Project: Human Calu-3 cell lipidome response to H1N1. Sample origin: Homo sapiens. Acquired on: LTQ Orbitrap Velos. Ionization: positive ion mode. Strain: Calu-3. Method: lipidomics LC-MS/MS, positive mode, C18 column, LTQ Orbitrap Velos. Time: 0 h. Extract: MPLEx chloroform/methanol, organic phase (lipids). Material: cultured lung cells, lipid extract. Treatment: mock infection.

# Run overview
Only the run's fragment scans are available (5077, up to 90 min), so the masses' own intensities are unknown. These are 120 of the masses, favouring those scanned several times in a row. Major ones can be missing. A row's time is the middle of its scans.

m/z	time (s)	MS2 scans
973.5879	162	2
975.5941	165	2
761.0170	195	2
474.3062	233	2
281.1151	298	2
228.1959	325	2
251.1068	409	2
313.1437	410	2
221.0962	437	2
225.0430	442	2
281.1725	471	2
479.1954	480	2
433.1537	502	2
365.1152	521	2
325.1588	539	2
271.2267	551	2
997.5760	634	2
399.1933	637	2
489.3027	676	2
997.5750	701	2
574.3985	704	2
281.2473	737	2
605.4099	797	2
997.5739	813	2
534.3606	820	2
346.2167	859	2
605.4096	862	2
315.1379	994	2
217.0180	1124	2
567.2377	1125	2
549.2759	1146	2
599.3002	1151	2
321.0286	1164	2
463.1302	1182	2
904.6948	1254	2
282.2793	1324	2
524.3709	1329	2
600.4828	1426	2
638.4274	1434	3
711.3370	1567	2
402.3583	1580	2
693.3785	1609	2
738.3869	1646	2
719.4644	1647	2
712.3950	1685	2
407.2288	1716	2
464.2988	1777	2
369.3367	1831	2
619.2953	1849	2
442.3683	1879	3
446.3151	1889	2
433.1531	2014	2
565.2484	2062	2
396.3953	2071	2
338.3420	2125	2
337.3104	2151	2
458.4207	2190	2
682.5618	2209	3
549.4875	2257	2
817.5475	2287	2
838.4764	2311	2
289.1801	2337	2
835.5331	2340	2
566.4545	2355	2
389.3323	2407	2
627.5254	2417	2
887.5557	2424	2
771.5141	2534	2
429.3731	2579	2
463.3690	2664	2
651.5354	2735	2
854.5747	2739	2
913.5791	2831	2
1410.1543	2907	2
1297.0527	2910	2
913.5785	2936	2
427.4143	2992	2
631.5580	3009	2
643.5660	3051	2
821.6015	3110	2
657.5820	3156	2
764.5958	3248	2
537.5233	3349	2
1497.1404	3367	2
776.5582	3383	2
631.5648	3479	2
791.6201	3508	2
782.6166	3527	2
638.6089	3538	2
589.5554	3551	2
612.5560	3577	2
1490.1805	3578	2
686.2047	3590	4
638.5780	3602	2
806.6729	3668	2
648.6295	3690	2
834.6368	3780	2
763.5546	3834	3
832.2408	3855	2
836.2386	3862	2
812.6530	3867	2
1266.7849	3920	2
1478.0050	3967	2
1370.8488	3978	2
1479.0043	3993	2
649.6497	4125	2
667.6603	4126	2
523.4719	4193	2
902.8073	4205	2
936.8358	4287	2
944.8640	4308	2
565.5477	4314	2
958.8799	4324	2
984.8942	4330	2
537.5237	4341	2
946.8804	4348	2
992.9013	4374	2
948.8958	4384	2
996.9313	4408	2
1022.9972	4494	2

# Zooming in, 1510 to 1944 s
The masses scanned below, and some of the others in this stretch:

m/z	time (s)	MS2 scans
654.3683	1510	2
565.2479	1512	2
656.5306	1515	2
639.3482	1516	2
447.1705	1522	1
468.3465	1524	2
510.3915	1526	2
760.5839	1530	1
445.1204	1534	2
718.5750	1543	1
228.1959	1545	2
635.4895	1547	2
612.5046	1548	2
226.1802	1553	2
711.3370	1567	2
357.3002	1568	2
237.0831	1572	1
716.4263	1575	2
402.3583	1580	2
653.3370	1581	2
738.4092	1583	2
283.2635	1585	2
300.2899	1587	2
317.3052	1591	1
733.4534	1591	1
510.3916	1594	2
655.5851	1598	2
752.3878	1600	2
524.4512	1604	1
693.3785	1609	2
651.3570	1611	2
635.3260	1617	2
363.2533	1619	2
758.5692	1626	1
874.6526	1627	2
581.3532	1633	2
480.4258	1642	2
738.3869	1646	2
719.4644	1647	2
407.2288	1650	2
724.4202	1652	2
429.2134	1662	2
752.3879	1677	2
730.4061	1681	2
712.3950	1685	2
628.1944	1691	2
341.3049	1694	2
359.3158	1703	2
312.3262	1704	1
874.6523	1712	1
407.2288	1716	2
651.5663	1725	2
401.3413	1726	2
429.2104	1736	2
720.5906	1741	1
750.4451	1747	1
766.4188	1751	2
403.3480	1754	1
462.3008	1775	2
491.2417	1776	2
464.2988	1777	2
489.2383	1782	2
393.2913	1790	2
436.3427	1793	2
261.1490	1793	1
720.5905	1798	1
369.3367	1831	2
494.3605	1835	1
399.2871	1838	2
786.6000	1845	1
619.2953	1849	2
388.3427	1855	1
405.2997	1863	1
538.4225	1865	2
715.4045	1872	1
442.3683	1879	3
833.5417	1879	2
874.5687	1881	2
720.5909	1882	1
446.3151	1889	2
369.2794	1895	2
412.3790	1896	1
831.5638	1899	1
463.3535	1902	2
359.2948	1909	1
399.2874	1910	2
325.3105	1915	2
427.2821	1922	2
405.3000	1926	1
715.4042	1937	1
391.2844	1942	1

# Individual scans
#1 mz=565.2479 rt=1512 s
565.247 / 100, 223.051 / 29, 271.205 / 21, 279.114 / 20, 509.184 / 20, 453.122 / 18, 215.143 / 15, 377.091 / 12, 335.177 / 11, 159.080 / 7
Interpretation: Best ion formula, uncertain: C29H43O7P2+.
Assigned peaks: 159.080: C11H11O+; 215.143: C15H19O+; 223.051: C11H12O3P+; 271.205: C19H27O+; 279.114: C15H20O3P+; 335.177: C19H28O3P+; 377.091: C15H23O7P2+; 453.122: C21H27O7P2+; 509.184: C25H35O7P2+ loss of C4H8; 565.247: C29H43O7P2+ precursor

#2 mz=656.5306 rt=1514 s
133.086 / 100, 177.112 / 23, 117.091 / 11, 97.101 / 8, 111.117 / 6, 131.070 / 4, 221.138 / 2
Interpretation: [M+NH4]+ of C34H70O10; a weak lead is CCCCCCCCCCCCCCCCOCCOCCOCCOCCOCCOCCOCCOCCOCCO or something close to it. Class: Organooxygen compounds.
Assigned peaks: 97.101: C7H13+; 111.117: C8H15+; 117.091: C6H13O2+

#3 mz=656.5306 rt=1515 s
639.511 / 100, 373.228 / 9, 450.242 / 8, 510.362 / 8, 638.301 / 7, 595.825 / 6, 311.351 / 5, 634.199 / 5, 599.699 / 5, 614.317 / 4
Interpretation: The ion is C34H74NO10+. A better scan would help confirm this.

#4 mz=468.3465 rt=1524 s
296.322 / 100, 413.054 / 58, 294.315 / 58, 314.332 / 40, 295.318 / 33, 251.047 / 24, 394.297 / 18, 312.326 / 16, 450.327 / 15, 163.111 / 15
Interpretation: By mass alone: 163.111 C11H15O+. No confident formula. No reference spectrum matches.

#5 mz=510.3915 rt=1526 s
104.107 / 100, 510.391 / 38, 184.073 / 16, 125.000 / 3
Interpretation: Likely the lipid LPC O-18:0 (C26H56NO6P, [M+H]+).
Assigned peaks: 104.107: C5H14NO+; 184.073: C5H15NO4P+; 510.391: C26H57NO6P+ precursor

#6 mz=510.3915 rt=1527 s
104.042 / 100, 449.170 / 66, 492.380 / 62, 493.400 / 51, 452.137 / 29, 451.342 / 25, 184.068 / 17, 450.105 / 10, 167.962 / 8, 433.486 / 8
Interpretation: Best ion formula, uncertain: C26H57NO6P+. Much of the strong signal is not assigned to this ion.

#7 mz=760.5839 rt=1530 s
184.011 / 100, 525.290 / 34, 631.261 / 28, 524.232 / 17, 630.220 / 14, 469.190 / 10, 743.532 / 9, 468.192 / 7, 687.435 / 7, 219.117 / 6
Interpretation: Best ion formula, uncertain: C42H83NO8P+. A better scan would help confirm this.

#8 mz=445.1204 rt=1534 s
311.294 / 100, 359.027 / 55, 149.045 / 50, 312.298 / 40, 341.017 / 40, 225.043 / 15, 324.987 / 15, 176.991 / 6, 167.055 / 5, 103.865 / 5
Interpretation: Reads as siloxane background ion.

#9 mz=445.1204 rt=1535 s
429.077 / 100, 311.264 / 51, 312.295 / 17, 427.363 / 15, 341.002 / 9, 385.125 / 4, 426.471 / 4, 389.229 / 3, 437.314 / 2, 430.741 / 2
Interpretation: Reads as siloxane background ion. A better scan would help confirm this.

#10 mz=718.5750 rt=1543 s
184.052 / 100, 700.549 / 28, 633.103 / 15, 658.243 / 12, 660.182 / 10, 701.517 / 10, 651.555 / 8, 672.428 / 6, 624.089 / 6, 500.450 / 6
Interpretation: Likely the lipid PC O-32:1 (C40H80NO7P, [M+H]+).

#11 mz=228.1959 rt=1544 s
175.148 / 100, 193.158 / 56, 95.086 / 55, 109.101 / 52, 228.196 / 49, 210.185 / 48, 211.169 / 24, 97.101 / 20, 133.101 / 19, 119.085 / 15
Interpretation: The ion is C13H26NO2+.
Assigned peaks: 95.086: C7H11+; 97.101: C7H13+; 109.101: C8H13+; 119.085: C9H11+; 133.101: C10H13+; 175.148: C13H19+ loss of 2 H2O + NH3; 193.158: C13H21O+ loss of H2O + NH3; 210.185: C13H24NO+ loss of H2O; 211.169: C13H23O2+ loss of NH3; 228.196: C13H26NO2+ precursor

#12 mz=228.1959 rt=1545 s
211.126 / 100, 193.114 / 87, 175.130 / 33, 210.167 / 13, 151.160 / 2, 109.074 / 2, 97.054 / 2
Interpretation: Best ion formula, uncertain: C13H26NO2+. A better scan would help confirm this. Much of the strong signal is not assigned to this ion.

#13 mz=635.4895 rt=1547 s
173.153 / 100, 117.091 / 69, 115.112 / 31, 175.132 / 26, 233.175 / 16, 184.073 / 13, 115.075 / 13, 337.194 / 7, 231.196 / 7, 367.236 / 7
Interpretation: By mass alone: 173.153 C10H21O2+, 117.091 C6H13O2+, 115.112 C7H15O+, 115.075 C6H11O2+. No confident formula. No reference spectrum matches.

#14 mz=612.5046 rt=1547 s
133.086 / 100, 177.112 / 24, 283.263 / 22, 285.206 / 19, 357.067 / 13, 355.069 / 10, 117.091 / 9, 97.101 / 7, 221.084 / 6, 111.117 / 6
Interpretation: [M+NH4]+ of C32H66O9; a weak lead is CCCCCCCCCCCCCCCCOCCOCCOCCOCCOCCOCCOCCOCCO or something close to it.
Assigned peaks: 97.101: C7H13+; 111.117: C8H15+; 117.091: C6H13O2+; 283.263: C18H35O2+; 285.206: C16H29O4+
Chance of each structure for C32H66O9 [M+NH4]+: CCCCCCCCCCCCCCCCOCCOCCOCCOCCOCCOCCOCCOCCO (29%); CCCCCCCCCCCCCCCCC(O)COCCOCCOCCOCCOCCOCCOCCO (3%); none of these (68%)

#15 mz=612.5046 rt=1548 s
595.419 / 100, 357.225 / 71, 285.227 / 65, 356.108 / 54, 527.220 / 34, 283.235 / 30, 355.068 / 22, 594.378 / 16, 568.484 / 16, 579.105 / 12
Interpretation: The ion is C32H70NO9+. A better scan would help confirm this.

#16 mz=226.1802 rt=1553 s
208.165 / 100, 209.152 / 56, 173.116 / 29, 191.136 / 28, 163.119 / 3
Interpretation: The ion is C13H24NO2+. A better scan would help confirm this. Much of the strong signal is not assigned to this ion.

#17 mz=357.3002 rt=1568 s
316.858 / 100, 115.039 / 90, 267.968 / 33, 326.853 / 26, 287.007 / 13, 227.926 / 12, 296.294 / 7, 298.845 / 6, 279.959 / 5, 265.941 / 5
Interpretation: Best ion formula, uncertain: C21H41O4+. Much of the strong signal is not assigned to this ion.

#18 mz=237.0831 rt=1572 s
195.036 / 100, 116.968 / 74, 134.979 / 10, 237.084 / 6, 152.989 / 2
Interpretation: Reads as inorganic or metal-containing ion.

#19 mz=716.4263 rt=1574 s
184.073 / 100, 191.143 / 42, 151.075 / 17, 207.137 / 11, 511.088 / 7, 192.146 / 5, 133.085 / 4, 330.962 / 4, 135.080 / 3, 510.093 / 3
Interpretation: phosphatidylcholine; PC 32:9; C40H62NO8P; [M+H]+.
Assigned peaks: 151.075: C9H11O2+; 184.073: C5H15NO4P+; 191.143: C13H19O+; 207.137: C13H19O2+

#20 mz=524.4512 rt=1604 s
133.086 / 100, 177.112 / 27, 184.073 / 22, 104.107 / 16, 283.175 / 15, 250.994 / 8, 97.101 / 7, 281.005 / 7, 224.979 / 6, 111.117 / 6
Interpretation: Likely formula C28H58O7 ([M+NH4]+, ion C28H62NO7+). Class: Organooxygen compounds.
Assigned peaks: 97.101: C7H13+; 111.117: C8H15+; 283.175: C12H27O7+
Chance of each structure for C28H58O7 [M+NH4]+: CCCCCCCCCCCCCCCCOCCOCCOCCOCCOCCOCCO (47%); none of these (53%)

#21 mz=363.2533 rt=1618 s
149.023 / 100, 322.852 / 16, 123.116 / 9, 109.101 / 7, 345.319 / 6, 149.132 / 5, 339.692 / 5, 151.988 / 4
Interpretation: Likely formula C22H34O4 ([M+H]+, ion C22H35O4+).
Assigned peaks: 109.101: C8H13+; 123.116: C9H15+; 149.023: C8H5O3+; 149.132: C11H17+
Chance of each structure for C22H34O4 [M+H]+: Diheptyl phthalate, CCCCCCCOC(=O)c1ccccc1C(=O)OCCCCCCC (9%); 2-tetradecoxycarbonylbenzoic acid, CCCCCCCCCCCCCCOC(=O)c1ccccc1C(=O)O (5%); Diisoheptyl phthalate, CC(C)CCCCOC(=O)c1ccccc1C(=O)OCCCCC(C)C (4%); none of these (82%)

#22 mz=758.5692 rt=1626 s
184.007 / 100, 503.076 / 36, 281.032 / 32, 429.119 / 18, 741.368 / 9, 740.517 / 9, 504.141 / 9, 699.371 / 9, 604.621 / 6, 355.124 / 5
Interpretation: Best ion formula, uncertain: C42H81NO8P+. Class: Glycerophospholipids.

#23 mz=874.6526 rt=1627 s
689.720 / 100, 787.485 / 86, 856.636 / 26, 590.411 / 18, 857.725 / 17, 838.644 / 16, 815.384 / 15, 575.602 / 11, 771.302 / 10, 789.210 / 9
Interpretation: Best ion formula, uncertain: C48H93NO10P+. A better scan would help confirm this.

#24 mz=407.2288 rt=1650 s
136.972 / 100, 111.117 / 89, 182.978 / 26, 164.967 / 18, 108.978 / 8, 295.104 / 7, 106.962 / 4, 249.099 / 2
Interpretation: Likely formula C20H38O4S2 ([M+H]+, ion C20H39O4S2+).
Assigned peaks: 106.962: C2H3OS2+; 108.978: C2H5OS2+; 111.117: C8H15+; 136.972: C3H5O2S2+; 164.967: C4H5O3S2+; 182.978: C4H7O4S2+; 295.104: C12H23O4S2+
Chance of each structure for C20H38O4S2 [M+H]+: CCCCC(CC)COC(=O)CSSCC(=O)OCC(CC)CCCC (14%); CC(C)CCCCCOC(=O)CSSCC(=O)OCCCCCC(C)C (12%); octyl 2-[(2-octoxy-2-oxoethyl)disulfanyl]acetate, CCCCCCCCOC(=O)CSSCC(=O)OCCCCCCCC (6%); none of these (68%)

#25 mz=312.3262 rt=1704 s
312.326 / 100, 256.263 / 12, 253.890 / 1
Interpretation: Best ion formula, uncertain: C20H42NO+. A better scan would help confirm this.
Assigned peaks: 256.263: C16H34NO+ loss of C4H8; 312.326: C20H42NO+ precursor
Chance of each structure for C20H41NO [M+H]+: N-tert-butylhexadecanamide, CCCCCCCCCCCCCCCC(=O)NC(C)(C)C (8%); Palmitamide, N-isobutyl-, CCCCCCCCCCCCCCCC(=O)NCC(C)C (3%); none of these (89%)

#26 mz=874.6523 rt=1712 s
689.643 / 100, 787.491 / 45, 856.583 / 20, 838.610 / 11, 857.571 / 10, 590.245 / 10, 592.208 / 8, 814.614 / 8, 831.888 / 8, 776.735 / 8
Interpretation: PS 42:1, C48H92NO10P, [M+H]+; phosphatidylserine by its class-specific fragments. Sum composition; the individual chains are not resolved.
Assigned peaks: 689.643: C45H85O4+; 838.610: C48H87O9P+•

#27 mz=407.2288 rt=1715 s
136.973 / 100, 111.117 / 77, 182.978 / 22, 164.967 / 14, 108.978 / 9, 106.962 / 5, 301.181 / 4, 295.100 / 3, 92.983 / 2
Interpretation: Likely formula C20H38O4S2 ([M+H]+, ion C20H39O4S2+).
Assigned peaks: 106.962: C2H3OS2+; 108.978: C2H5OS2+; 111.117: C8H15+; 136.973: C3H5O2S2+; 164.967: C4H5O3S2+; 182.978: C4H7O4S2+
Chance of each structure for C20H38O4S2 [M+H]+: CCCCC(CC)COC(=O)CSSCC(=O)OCC(CC)CCCC (14%); CC(C)CCCCCOC(=O)CSSCC(=O)OCCCCCC(C)C (12%); octyl 2-[(2-octoxy-2-oxoethyl)disulfanyl]acetate, CCCCCCCCOC(=O)CSSCC(=O)OCCCCCCCC (6%); none of these (68%)

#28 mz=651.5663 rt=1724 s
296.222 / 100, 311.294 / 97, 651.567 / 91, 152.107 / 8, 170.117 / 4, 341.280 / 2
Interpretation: Ranked ion formulas (unconfirmed): C39H75N2O5+, score 0.72. Assuming C39H75N2O5+: peaks explained: 311.294 C20H39O2+, 296.222 C17H30NO3+, 152.107 C9H14NO+. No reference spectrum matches.

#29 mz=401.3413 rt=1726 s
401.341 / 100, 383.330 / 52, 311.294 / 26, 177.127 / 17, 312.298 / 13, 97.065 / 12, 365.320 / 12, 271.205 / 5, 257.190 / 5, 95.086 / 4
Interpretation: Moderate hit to 7-alpha-hydroxy-4-cholesten-3-one, CC(C)CCCC(C)C1CCC2C3C(O)CC4=CC(=O)CCC4(C)C3CCC12C; C27H44O2 as [M+H]+. The formula is firmer than the structure. Could also be 7alpha-Hydroxy-4-cholesten-3-one (CC(C)CCCC(C)C1CCC2C3C(O)C=C4CC(=O)CCC4(C)C3CCC12C).
Assigned peaks: 95.086: C7H11+; 97.065: C6H9O+; 177.127: C12H17O+; 257.190: C18H25O+; 271.205: C19H27O+; 365.320: C27H41+ loss of 2 H2O; 383.330: C27H43O+ loss of H2O; 401.341: C27H45O2+ precursor

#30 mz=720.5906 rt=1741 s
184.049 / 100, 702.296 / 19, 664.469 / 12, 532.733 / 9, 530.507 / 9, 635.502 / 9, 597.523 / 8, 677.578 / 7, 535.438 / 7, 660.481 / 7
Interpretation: The ion is C40H83NO7P+. Class: Glycerophospholipids.
Assigned peaks: 635.502: C35H72O7P+ loss of C5H11N

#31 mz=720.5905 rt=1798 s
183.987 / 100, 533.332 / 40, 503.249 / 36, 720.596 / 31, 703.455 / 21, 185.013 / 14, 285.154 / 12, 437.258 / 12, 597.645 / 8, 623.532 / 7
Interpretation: Best ion formula, uncertain: C40H83NO7P+.

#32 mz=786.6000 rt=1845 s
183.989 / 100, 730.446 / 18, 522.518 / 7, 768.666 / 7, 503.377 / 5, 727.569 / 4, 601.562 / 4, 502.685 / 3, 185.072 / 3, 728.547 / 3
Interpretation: Best ion formula, uncertain: C44H85NO8P+.

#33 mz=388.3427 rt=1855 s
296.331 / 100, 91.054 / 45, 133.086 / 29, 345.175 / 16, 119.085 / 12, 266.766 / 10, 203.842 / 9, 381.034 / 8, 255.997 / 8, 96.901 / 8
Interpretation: Best ion formula, uncertain: C22H46NO4+. Another ion of the same compound would help confirm this.
Assigned peaks: 91.054: C7H7+; 119.085: C9H11+; 296.331: C20H42N+ loss of C2H4O4

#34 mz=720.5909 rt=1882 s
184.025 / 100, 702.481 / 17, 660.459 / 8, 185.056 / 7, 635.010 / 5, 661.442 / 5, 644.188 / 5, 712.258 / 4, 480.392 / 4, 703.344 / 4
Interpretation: Best ion formula, uncertain: C40H83NO7P+. A better scan would help confirm this.

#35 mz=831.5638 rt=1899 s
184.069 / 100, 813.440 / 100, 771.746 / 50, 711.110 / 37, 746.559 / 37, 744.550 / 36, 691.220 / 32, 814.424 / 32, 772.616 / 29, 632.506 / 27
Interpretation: Best ion formula, uncertain: C47H80N2O8P+.

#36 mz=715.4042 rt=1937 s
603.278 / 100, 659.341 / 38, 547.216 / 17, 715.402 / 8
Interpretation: Mass differences fit C4H8 to 659.341. Ranked ion formulas (unconfirmed): C40H59O11+, score 0.43. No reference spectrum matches.

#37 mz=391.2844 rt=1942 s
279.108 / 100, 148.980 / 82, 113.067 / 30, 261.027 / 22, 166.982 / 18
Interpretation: Best ion formula, uncertain: C24H39O4+. Much of the strong signal is not assigned to this ion.

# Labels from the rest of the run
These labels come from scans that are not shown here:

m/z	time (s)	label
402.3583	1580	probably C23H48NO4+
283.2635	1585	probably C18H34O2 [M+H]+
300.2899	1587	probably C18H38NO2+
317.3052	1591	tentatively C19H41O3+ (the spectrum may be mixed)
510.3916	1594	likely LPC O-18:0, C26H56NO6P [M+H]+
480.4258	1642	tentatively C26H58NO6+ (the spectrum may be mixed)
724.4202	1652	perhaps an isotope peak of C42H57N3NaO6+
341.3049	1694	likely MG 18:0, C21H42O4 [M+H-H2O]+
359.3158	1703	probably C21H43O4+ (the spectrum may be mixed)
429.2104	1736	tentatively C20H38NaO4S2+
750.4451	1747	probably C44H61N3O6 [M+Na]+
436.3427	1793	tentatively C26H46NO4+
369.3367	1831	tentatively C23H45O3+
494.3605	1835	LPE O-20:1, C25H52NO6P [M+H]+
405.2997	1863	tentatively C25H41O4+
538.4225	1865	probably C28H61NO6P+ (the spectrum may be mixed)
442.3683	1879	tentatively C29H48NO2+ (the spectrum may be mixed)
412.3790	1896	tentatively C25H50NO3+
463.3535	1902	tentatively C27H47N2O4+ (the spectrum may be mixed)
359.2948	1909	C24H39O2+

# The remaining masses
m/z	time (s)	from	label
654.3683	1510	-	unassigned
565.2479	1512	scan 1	tentatively C29H43O7P2+
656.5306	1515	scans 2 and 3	tentatively CCCCCCCCCCCCCCCCOCCOCCOCCOCCOCCOCCOCCOCCOCCO or an isomer, C34H70O10 [M+NH4]+, usually a lab contaminant
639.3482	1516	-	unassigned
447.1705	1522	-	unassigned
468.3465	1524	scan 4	unassigned
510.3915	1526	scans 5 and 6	likely LPC O-18:0, C26H56NO6P [M+H]+
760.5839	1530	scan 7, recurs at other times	tentatively C42H83NO8P+ (perhaps background, or a peak's tail)
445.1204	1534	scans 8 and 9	probably a siloxane background ion
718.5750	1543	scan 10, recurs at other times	likely PC O-32:1, C40H80NO7P [M+H]+ (perhaps background, or a peak's tail)
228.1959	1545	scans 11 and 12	C13H26NO2+
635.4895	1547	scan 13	unassigned
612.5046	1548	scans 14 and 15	tentatively CCCCCCCCCCCCCCCCOCCOCCOCCOCCOCCOCCOCCOCCO or an isomer, C32H66O9 [M+NH4]+, usually a lab contaminant
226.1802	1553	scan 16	probably C13H24NO2+ (the spectrum may be mixed)
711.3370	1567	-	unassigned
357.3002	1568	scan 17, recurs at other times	tentatively C21H41O4+ (the spectrum may be mixed) (perhaps background, or a peak's tail)
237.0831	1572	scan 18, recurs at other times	probably an inorganic or metal-containing ion (perhaps background, or a peak's tail)
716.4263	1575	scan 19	PC 32:9, C40H62NO8P [M+H]+
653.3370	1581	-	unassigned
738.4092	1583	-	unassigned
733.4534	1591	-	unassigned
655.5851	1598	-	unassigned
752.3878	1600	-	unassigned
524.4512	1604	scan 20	probably C28H58O7 [M+NH4]+
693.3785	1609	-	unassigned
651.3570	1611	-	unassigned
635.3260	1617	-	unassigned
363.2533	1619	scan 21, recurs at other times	probably C22H34O4 [M+H]+ (perhaps background, or a peak's tail)
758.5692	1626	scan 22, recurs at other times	tentatively C42H81NO8P+ (perhaps background, or a peak's tail)
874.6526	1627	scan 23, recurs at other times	tentatively C48H93NO10P+ (perhaps background, or a peak's tail)
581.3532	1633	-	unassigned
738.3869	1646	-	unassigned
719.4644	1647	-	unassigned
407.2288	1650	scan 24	probably C20H38O4S2 [M+H]+
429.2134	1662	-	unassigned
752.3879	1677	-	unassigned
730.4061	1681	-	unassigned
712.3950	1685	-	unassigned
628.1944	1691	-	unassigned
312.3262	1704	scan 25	tentatively C20H42NO+
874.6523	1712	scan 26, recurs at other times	PS 42:1, C48H92NO10P [M+H]+ (perhaps background, or a peak's tail)
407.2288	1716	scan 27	probably C20H38O4S2 [M+H]+
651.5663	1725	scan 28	unassigned
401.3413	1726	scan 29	tentatively 7-alpha-hydroxy-4-cholesten-3-one or an isomer, C27H44O2 [M+H]+
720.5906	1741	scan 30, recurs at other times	C40H83NO7P+ (perhaps background, or a peak's tail)
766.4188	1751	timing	probably [M+K]+ of the molecule that gives 750.4451 (C44H61N3O6)
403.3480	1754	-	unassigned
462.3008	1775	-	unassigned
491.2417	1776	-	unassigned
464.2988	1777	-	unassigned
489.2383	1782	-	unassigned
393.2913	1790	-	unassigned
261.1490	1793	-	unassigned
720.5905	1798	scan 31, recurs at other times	tentatively C40H83NO7P+ (perhaps background, or a peak's tail)
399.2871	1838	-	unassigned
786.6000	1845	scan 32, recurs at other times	tentatively C44H85NO8P+ (perhaps background, or a peak's tail)
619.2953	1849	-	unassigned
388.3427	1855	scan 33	tentatively C22H46NO4+
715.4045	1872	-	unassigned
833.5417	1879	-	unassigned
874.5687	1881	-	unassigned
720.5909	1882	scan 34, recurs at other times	tentatively C40H83NO7P+ (perhaps background, or a peak's tail)
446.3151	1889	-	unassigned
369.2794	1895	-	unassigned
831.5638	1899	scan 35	tentatively C47H80N2O8P+
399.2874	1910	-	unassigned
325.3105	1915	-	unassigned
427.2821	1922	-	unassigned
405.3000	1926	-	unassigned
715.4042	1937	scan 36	unassigned
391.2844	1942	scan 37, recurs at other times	tentatively C24H39O4+ (the spectrum may be mixed) (perhaps background, or a peak's tail)

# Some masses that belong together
- At 1747 s, 2 masses probably come from one molecule, C44H61N3O6: 750.4451 [M+Na]+ and 766.4188 [M+K]+.